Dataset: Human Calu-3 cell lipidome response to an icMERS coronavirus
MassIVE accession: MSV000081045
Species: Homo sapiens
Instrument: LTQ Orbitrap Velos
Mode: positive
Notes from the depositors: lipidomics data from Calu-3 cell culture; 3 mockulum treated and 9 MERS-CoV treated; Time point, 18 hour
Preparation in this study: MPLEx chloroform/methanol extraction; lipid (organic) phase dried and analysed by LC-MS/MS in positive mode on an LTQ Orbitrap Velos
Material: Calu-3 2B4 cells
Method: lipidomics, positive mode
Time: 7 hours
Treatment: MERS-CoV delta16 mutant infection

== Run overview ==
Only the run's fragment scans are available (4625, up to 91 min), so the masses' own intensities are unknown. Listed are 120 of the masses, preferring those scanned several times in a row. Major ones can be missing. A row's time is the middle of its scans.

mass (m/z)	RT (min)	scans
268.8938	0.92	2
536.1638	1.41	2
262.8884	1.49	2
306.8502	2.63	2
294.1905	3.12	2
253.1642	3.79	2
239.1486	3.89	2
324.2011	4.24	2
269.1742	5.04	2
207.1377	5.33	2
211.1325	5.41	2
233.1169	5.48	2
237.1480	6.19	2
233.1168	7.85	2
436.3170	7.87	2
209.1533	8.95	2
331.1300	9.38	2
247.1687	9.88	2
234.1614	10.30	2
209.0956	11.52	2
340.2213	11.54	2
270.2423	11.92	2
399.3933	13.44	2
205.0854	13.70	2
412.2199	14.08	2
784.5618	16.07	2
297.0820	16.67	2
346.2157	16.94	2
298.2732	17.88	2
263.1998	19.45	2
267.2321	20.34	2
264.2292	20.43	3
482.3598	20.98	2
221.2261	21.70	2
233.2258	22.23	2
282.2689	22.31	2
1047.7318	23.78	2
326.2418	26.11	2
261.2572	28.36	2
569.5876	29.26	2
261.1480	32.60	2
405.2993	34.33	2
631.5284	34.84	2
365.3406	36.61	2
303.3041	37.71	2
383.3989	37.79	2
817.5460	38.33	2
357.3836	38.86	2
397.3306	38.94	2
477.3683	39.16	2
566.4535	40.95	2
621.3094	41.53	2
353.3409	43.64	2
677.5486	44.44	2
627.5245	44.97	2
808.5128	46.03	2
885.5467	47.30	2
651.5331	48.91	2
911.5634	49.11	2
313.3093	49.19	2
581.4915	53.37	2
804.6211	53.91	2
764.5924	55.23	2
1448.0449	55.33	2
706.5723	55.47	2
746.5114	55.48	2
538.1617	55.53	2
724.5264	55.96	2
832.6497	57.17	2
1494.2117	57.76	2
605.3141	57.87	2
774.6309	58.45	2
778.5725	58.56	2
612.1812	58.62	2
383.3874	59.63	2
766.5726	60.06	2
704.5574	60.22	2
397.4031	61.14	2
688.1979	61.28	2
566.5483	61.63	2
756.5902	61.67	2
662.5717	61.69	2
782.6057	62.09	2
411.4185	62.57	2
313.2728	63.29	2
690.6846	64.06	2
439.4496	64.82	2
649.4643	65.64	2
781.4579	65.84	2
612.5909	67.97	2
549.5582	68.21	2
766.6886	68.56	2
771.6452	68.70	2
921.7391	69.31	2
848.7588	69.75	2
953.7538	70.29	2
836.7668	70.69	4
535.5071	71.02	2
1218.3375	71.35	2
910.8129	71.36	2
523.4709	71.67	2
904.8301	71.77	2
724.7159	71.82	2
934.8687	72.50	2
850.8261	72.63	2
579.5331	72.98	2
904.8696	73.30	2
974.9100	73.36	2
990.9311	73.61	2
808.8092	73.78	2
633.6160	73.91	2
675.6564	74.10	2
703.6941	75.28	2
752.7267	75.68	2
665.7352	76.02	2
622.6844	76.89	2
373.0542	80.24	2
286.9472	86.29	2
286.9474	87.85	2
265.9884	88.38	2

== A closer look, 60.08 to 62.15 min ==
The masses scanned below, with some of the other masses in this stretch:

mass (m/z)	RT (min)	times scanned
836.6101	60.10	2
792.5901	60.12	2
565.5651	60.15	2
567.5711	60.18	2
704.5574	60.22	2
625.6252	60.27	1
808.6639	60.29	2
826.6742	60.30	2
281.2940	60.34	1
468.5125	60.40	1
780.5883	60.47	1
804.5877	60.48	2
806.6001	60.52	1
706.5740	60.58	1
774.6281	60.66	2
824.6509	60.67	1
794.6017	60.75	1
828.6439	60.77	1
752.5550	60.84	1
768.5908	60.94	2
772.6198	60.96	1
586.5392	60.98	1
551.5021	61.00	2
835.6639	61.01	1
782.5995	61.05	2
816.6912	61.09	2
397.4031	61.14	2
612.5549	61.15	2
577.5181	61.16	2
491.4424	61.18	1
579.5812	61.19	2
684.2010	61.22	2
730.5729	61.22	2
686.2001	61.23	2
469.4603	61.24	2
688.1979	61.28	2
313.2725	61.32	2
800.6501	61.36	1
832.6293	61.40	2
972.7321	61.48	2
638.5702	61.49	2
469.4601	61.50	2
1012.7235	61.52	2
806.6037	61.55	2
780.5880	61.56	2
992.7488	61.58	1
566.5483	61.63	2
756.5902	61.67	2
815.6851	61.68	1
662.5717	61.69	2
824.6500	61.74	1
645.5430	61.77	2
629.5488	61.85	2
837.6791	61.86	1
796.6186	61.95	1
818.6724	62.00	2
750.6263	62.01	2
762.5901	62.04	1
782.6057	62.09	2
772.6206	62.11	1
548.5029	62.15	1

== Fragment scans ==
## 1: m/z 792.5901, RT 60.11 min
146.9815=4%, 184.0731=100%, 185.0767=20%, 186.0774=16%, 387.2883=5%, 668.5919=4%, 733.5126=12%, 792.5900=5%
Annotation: C46H83NO7P+; most likely C46H82NO7P as [M+H]+. No structure assigned. Class: Glycerophospholipids. A better scan would help confirm this.
Peak formulas, by exact mass:
  184.0731: C5H15NO4P+
  387.2883: C25H39O3+
  792.5900: C46H83NO7P+ precursor

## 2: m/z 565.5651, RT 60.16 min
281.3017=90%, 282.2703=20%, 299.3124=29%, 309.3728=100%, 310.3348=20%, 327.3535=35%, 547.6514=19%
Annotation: Ion formula C36H73N2O2+; adduct and structure open. A better scan would help confirm this. Some main peaks are unassigned, so the spectrum may be mixed.

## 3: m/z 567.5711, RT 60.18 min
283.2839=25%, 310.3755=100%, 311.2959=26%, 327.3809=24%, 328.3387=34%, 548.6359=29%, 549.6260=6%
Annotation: Tentative composition C36H73N2O2+. The selected precursor is its M+2 isotope peak.

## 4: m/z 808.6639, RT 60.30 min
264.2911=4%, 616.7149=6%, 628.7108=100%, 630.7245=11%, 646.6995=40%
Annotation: Ion formula C48H90NO8+; adduct and structure open. A better scan would help confirm this. Some main peaks are unassigned, so the spectrum may be mixed.

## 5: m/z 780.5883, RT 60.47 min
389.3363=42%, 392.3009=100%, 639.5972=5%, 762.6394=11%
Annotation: Ion formula C45H83NO7P+; adduct and structure open.

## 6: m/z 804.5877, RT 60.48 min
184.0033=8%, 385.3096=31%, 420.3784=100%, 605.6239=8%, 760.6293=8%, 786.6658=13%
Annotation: Ion formula C47H83NO7P+; adduct and structure open. A better scan would help confirm this.

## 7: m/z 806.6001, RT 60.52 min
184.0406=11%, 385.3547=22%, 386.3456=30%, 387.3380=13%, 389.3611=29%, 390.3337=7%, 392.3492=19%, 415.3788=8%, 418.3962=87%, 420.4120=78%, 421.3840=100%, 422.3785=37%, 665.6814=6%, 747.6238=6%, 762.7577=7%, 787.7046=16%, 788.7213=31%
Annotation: Tentative composition C47H85NO7P+. A better scan would help confirm this.

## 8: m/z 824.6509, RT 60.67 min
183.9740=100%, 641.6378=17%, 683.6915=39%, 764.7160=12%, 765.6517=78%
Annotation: Tentative composition C48H91NO7P+. A better scan would help confirm this.

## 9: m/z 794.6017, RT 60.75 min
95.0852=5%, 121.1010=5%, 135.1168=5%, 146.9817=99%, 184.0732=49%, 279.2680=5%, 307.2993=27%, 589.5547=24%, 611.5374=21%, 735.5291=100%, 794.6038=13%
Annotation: A weak lead: PC O-36:2, C44H86NO7P, [M+Na]+.
Peak formulas, by exact mass:
  95.0852: C7H11+
  121.1010: C9H13+
  135.1168: C10H15+
  146.9817: C2H5NaO4P+
  279.2680: C19H35O+
  307.2993: C21H39O+
  735.5291: C41H77NaO7P+ (C3H9N lost)
  794.6038: C44H86NNaO7P+ precursor

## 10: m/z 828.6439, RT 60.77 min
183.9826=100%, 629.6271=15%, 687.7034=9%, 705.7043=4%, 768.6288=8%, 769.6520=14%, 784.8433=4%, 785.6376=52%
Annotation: Tentative composition C47H91NO8P+. A better scan would help confirm this. Some main peaks are unassigned, so the spectrum may be mixed.

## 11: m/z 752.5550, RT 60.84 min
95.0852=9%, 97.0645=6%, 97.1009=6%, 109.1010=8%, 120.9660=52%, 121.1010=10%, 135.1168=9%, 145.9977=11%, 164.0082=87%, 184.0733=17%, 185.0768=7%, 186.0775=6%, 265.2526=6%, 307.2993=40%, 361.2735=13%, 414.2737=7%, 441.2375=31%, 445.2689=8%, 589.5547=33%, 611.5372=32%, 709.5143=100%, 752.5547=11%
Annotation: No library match. Formula: undetermined. Mass differences fit C2H8NO4P to 611.5372. Low-mass fragments fit 135.1168 C10H15+, 121.1010 C9H13+, 109.1010 C8H13+, 97.1009 C7H13+, 97.0645 C6H9O+, 95.0852 C7H11+.

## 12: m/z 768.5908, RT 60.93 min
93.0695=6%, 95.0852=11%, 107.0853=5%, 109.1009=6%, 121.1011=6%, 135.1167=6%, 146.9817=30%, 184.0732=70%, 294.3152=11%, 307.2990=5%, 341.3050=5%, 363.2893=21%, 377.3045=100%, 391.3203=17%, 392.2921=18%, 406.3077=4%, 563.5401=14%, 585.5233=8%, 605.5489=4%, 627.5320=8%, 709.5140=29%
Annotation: Tentative composition C44H83NO7P+. A better scan would help confirm this.
Peak formulas, by exact mass:
  93.0695: C7H9+
  95.0852: C7H11+
  107.0853: C8H11+
  109.1009: C8H13+
  121.1011: C9H13+
  135.1167: C10H15+
  184.0732: C5H15NO4P+
  294.3152: C20H40N+
  307.2990: C21H39O+
  341.3050: C21H41O3+
  363.2893: C23H39O3+
  377.3045: C24H41O3+
  391.3203: C25H43O3+
  392.2921: C20H43NO4P+
  406.3077: C21H45NO4P+
  563.5401: C37H71O3+
  585.5233: C39H69O3+
  605.5489: C39H73O4+
  627.5320: C41H71O4+
  709.5140: C41H74O7P+ (C3H9N lost)

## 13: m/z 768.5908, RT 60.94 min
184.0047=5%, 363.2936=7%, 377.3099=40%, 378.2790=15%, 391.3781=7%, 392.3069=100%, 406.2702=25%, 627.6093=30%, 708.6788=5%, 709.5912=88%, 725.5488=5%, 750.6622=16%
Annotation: Tentative composition C44H83NO7P+. A better scan would help confirm this.
Peak formulas, by exact mass:
  378.2790: C26H36NO+
  406.2702: C20H41NO5P+
  627.6093: C43H79O2+
  709.5912: C43H82O5P+ (CHNO2 lost)
  725.5488: C42H78O7P+ (C2H5N lost)

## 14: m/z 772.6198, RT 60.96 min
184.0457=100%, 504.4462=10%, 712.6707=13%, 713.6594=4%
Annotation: Tentative composition C44H87NO7P+.

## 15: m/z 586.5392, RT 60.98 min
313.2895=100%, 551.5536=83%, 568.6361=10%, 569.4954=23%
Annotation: Tentative composition C35H72NO5+. A better scan would help confirm this. Some main peaks are unassigned, so the spectrum may be mixed.

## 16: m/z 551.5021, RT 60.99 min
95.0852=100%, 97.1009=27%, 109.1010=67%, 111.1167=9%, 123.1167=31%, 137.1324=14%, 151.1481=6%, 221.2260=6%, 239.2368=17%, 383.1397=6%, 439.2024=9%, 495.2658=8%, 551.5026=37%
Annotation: Ion formula C35H67O4+; adduct and structure open.
Peak formulas, by exact mass:
  95.0852: C7H11+
  97.1009: C7H13+
  109.1010: C8H13+
  111.1167: C8H15+
  123.1167: C9H15+
  137.1324: C10H17+
  151.1481: C11H19+
  221.2260: C16H29+
  239.2368: C16H31O+
  551.5026: C35H67O4+ precursor

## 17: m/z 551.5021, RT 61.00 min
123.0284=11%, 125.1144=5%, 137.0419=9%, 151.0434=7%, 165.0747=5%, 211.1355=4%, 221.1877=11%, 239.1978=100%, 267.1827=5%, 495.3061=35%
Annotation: Tentative composition C35H67O4+. A better scan would help confirm this. Some main peaks are unassigned, so the spectrum may be mixed.

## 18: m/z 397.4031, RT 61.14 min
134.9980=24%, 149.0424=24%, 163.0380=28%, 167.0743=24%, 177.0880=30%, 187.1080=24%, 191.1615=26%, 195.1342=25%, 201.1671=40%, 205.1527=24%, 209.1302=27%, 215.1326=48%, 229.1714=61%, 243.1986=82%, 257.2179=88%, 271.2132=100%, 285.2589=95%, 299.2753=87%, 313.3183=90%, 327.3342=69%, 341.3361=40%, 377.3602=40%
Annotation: Tentative composition C26H53O2+. A better scan would help confirm this. Some main peaks are unassigned, so the spectrum may be mixed.

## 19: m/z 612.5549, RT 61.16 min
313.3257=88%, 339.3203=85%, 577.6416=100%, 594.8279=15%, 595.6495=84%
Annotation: Tentative composition C37H74NO5+. Some main peaks are unassigned, so the spectrum may be mixed.

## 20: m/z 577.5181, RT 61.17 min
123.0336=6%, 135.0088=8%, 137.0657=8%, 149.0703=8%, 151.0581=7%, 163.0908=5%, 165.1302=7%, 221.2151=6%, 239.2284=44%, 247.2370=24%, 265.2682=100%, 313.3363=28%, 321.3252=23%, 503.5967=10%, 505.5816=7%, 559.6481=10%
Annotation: Ion formula C37H69O4+; adduct and structure open. A better scan would help confirm this. Some main peaks are unassigned, so the spectrum may be mixed.

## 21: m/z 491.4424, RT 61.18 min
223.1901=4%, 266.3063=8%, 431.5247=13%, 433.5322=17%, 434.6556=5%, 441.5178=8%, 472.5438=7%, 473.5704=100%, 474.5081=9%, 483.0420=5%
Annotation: Tentative composition C30H60NaO3+. This ion alone may not settle the call.

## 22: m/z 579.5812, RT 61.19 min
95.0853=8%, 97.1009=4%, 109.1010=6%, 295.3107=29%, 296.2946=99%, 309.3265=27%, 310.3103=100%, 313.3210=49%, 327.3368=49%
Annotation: [M+H]+ of C37H74N2O2; probably N-[2-(heptadecanoylamino)ethyl]octadecanamide, CCCCCCCCCCCCCCCCCC(=O)NCCNC(=O)CCCCCCCCCCCCCCCC or a near isomer. Class: Fatty Acyls.
Peak formulas, by exact mass:
  95.0853: C7H11+
  97.1009: C7H13+
  109.1010: C8H13+
  295.3107: C19H39N2+
  296.2946: C19H38NO+
  309.3265: C20H41N2+
  310.3103: C20H40NO+
  313.3210: C19H41N2O+
  327.3368: C20H43N2O+

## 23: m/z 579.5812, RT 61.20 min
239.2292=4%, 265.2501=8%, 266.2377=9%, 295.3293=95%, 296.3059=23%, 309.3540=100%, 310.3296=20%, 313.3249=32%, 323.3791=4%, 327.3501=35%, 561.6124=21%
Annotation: Ion formula C37H75N2O2+; adduct and structure open. A better scan would help confirm this.

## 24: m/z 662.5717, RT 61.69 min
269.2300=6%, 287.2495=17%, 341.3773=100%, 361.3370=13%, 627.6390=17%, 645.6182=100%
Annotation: Ion formula C41H76NO5+; adduct and structure open. A better scan would help confirm this. Some main peaks are unassigned, so the spectrum may be mixed.

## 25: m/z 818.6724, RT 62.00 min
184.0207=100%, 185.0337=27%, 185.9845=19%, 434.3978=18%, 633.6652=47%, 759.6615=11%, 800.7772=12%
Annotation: A weak lead: HexCer 40:0;O4, C46H91NO10, [M+H]+. A better scan would help confirm this.
Peak formulas, by exact mass:
  434.3978: C28H52NO2+

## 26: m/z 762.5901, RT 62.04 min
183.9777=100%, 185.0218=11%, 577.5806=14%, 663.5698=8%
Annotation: Tentative composition C42H83NO8P+. The selected precursor is its M+2 isotope peak.

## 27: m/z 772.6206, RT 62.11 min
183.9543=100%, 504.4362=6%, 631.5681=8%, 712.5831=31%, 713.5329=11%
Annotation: Tentative composition C44H87NO7P+. This ion alone may not settle the call.

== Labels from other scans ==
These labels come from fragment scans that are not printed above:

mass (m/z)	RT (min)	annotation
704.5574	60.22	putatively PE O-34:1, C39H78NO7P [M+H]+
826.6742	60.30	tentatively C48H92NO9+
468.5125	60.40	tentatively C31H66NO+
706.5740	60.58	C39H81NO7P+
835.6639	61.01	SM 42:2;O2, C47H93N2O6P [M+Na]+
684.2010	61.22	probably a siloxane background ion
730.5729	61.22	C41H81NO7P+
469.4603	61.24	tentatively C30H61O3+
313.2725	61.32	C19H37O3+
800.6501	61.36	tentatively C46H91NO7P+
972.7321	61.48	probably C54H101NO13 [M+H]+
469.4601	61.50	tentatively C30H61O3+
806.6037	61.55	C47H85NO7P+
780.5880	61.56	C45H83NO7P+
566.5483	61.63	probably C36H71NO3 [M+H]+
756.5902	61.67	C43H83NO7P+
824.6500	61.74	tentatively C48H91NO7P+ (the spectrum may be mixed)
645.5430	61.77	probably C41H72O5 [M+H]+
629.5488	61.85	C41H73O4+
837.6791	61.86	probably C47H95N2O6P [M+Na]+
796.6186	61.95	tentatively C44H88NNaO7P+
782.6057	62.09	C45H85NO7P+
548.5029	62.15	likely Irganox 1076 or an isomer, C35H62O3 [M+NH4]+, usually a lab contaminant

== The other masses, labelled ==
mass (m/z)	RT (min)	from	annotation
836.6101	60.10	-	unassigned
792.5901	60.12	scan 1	probably C46H82NO7P [M+H]+
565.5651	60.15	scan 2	probably C36H73N2O2+ (the spectrum may be mixed)
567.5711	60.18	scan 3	perhaps an isotope peak of C36H73N2O2+
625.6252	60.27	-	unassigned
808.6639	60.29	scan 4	probably C48H90NO8+ (the spectrum may be mixed)
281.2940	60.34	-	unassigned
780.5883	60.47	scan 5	probably C45H83NO7P+
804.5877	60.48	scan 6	probably C47H83NO7P+
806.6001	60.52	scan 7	tentatively C47H85NO7P+
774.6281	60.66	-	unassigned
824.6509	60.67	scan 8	tentatively C48H91NO7P+
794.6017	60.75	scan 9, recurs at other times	tentatively PC O-36:2, C44H86NO7P [M+Na]+ (perhaps background, or a peak's tail)
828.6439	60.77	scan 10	tentatively C47H91NO8P+ (the spectrum may be mixed)
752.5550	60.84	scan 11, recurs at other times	unassigned (perhaps background, or a peak's tail)
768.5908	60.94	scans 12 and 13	tentatively C44H83NO7P+
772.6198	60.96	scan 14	tentatively C44H87NO7P+
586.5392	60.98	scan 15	tentatively C35H72NO5+ (the spectrum may be mixed)
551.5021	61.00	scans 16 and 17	C35H67O4+
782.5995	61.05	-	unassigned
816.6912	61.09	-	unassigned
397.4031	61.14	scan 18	tentatively C26H53O2+ (the spectrum may be mixed)
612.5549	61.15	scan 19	tentatively C37H74NO5+ (the spectrum may be mixed)
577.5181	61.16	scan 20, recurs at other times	probably C37H69O4+ (the spectrum may be mixed) (perhaps background, or a peak's tail)
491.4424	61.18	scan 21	tentatively C30H60NaO3+
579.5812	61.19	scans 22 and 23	likely N-[2-(heptadecanoylamino)ethyl]octadecanamide or an isomer, C37H74N2O2 [M+H]+, usually a lab contaminant
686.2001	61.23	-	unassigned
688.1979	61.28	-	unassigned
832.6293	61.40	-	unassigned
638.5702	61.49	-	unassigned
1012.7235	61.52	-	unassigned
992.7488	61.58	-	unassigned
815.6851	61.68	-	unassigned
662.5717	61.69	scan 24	probably C41H76NO5+ (the spectrum may be mixed)
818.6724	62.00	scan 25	tentatively HexCer 40:0;O4, C46H91NO10 [M+H]+
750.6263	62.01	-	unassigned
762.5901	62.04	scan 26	perhaps an isotope peak of C42H83NO8P+
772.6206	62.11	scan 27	tentatively C44H87NO7P+